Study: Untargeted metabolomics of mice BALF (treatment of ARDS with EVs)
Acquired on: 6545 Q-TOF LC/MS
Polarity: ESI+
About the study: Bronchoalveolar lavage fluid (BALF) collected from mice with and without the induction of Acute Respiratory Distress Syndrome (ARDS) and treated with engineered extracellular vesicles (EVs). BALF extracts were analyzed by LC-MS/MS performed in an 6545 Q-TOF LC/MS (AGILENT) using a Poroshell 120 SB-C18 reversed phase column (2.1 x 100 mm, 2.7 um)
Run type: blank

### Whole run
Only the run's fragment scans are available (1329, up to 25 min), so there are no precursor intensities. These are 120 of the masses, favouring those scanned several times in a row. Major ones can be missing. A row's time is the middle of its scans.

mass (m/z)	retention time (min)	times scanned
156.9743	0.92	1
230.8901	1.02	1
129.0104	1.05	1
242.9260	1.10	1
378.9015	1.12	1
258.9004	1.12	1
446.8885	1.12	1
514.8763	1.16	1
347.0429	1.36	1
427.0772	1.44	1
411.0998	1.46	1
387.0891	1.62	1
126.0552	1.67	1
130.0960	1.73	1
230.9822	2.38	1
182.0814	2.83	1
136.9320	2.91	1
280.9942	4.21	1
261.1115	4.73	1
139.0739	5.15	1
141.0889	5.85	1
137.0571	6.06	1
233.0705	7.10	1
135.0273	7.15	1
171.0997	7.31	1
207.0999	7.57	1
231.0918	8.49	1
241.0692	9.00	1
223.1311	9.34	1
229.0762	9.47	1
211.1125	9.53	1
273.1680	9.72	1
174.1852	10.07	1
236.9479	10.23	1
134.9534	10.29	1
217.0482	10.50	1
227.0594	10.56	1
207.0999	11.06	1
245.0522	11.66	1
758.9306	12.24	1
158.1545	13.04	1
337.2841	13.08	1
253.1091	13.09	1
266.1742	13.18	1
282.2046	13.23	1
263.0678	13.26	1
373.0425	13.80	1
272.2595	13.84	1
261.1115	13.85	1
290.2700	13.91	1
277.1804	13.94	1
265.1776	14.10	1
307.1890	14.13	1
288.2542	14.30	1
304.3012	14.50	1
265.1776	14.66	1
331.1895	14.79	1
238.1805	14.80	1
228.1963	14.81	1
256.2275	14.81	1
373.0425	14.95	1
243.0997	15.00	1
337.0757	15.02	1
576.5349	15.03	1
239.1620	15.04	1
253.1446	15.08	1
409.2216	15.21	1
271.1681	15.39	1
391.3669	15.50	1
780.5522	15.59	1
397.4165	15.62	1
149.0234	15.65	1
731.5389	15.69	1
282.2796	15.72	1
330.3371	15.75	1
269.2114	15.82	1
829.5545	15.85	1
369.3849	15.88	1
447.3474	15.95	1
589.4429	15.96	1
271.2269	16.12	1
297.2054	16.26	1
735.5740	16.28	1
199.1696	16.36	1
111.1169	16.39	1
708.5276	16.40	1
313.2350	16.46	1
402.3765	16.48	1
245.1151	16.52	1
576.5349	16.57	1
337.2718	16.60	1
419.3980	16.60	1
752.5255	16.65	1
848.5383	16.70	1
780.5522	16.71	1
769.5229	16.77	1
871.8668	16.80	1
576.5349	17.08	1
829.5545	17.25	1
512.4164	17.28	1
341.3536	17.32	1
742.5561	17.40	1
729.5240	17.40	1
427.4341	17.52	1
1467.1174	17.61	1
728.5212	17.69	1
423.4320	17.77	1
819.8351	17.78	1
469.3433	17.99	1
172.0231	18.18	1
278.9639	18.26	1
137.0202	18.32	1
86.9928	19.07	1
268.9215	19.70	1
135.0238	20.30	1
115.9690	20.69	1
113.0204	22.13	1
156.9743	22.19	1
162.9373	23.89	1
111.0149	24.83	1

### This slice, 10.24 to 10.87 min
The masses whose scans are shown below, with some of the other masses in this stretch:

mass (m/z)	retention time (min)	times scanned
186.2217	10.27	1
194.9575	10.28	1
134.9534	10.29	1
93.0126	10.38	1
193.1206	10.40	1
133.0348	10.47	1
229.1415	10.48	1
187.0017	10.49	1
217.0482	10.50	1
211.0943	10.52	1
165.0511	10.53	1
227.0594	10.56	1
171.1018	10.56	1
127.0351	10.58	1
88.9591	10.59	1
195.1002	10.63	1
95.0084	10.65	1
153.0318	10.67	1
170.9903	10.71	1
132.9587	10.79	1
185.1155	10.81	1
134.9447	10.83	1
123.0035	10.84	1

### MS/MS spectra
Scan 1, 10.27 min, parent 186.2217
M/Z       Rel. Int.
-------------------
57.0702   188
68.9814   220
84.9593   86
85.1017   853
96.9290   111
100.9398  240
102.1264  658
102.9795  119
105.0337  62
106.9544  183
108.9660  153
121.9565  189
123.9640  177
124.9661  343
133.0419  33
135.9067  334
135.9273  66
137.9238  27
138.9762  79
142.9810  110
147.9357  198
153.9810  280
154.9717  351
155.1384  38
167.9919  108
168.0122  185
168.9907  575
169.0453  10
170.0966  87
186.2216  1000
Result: Ion formula C12H28N+; adduct and structure open. Much of the strong signal is not assigned to this ion.

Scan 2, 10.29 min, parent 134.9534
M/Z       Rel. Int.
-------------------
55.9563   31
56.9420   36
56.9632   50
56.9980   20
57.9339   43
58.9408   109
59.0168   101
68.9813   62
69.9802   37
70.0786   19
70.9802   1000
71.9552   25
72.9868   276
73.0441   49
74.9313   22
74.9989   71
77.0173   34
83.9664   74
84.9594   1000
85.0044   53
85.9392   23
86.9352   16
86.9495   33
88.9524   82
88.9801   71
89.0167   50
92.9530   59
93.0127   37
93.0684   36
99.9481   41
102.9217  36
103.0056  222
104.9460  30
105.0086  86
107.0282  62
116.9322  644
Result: Likely inorganic or metal-containing ion.

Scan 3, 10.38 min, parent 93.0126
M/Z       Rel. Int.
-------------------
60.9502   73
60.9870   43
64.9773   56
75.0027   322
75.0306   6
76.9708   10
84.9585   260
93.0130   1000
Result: Losses from the precursor: H2O to 75.0027, CH4O to 60.9870. No formula scored well. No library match.

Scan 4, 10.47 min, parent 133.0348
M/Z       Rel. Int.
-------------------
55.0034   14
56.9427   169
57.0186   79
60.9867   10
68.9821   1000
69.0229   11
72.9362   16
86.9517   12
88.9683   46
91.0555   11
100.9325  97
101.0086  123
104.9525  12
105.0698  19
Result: Likely magnesium adduct ion: MgC3H9O4+.

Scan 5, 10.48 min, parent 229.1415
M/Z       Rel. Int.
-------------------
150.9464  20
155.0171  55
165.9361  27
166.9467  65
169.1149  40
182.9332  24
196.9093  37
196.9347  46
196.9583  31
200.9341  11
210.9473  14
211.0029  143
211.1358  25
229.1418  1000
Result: Ion formula C10H22NaO4+; adduct and structure open. Another ion of the same compound would help confirm this.

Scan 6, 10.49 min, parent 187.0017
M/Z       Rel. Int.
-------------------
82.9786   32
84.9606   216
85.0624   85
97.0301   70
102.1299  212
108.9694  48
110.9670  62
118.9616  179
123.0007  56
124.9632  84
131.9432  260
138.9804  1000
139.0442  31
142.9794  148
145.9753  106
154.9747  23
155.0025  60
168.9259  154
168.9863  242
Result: Best ion formula, uncertain: C3H8O7P+. A better scan would help confirm this. Much of the strong signal is not assigned to this ion.

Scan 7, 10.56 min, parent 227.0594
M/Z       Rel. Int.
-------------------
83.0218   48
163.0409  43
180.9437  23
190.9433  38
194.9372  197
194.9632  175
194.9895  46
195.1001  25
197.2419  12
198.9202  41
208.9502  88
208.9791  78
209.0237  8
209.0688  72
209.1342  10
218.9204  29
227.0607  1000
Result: Best ion formula, uncertain: C8H11N4O2S+. A better scan would help confirm this.

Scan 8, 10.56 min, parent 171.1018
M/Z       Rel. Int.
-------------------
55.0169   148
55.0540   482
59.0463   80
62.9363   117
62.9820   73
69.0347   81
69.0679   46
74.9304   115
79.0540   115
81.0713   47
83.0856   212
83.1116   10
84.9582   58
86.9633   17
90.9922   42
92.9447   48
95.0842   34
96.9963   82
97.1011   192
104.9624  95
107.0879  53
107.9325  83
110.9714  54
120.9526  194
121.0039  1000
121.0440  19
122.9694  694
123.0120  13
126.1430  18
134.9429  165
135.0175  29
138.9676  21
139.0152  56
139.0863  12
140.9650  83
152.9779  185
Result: Losses from the precursor: C2H2O3 to 97.1011. Ion formula C9H15O3+; adduct and structure open. A better scan would help confirm this. Much of the strong signal is not assigned to this ion.

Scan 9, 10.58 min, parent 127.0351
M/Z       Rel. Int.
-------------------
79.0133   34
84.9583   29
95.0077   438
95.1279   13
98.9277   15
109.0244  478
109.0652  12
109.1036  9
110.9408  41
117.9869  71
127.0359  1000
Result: Losses from the precursor: H2O to 109.0244, CH4O to 95.0077. No formula scored well. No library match.

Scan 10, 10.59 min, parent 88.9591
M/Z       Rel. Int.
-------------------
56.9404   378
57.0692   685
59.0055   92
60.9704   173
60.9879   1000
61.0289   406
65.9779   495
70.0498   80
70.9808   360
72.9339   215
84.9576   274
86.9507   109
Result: Likely inorganic or metal-containing ion.

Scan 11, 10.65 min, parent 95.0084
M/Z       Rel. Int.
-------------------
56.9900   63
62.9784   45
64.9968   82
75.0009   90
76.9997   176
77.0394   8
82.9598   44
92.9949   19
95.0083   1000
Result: Losses from the precursor: HF to 75.0009, CH2O to 64.9968. No formula scored well. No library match.

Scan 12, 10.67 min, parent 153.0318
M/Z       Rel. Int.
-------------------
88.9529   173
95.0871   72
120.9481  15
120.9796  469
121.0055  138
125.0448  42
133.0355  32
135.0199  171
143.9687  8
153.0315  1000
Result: Losses from the precursor: H2O to 135.0199, CH4O to 121.0055. No formula scored well. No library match.

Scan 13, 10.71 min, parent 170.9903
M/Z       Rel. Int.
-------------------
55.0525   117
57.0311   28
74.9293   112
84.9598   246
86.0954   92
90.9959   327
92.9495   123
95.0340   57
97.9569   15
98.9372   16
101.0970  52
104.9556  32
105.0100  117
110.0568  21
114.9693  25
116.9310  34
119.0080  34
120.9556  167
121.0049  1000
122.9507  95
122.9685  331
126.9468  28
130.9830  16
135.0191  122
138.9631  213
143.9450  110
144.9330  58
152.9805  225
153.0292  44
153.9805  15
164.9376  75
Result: Likely inorganic or metal-containing ion.

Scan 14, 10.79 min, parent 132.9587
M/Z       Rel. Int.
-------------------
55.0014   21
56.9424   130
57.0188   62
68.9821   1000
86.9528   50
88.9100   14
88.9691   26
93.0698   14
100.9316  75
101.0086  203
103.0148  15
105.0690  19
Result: Likely inorganic or metal-containing ion.

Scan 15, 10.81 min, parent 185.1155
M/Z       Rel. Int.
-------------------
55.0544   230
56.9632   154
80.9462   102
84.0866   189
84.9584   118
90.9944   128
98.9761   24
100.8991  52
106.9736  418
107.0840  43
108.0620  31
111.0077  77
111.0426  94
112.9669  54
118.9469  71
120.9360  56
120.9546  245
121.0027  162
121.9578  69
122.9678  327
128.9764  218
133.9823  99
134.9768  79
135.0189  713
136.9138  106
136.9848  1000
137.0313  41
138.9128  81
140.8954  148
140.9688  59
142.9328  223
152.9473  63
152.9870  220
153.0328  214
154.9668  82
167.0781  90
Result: No formula scored well. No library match.

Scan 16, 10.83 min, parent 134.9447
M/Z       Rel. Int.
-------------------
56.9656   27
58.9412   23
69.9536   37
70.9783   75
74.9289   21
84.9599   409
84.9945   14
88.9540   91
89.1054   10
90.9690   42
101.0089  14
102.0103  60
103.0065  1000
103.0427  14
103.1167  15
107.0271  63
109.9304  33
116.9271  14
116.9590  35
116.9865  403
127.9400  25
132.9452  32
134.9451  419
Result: Likely inorganic or metal-containing ion.

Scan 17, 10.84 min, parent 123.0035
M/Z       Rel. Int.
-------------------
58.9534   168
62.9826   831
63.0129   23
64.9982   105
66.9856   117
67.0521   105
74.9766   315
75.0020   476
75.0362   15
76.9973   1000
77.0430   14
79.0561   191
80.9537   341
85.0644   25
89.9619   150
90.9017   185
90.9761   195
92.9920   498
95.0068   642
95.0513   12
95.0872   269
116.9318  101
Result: Likely inorganic or metal-containing ion. A better scan would help confirm this.

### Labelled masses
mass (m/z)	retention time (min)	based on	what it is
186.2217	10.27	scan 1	probably C12H28N+ (the spectrum may be mixed)
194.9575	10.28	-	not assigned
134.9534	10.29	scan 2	probably an inorganic or metal-containing ion
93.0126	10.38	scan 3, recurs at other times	not assigned (perhaps background, or a peak's tail)
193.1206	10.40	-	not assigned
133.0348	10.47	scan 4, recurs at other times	probably a magnesium adduct ion (perhaps background, or a peak's tail)
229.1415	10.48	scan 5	probably C10H22NaO4+
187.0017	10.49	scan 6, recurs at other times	tentatively C3H8O7P+ (the spectrum may be mixed) (perhaps background, or a peak's tail)
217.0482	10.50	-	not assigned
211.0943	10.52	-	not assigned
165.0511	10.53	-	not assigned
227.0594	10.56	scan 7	tentatively C8H11N4O2S+
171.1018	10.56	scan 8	probably C9H15O3+ (the spectrum may be mixed)
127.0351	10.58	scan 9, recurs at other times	not assigned (perhaps background, or a peak's tail)
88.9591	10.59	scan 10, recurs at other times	probably an inorganic or metal-containing ion (perhaps background, or a peak's tail)
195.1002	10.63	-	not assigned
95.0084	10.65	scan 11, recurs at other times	not assigned (perhaps background, or a peak's tail)
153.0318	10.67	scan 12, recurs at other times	not assigned (perhaps background, or a peak's tail)
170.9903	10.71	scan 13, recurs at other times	probably an inorganic or metal-containing ion (perhaps background, or a peak's tail)
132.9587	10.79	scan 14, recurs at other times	probably an inorganic or metal-containing ion (perhaps background, or a peak's tail)
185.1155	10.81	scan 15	not assigned
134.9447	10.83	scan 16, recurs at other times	probably an inorganic or metal-containing ion (perhaps background, or a peak's tail)
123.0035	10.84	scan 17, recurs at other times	probably an inorganic or metal-containing ion (perhaps background, or a peak's tail)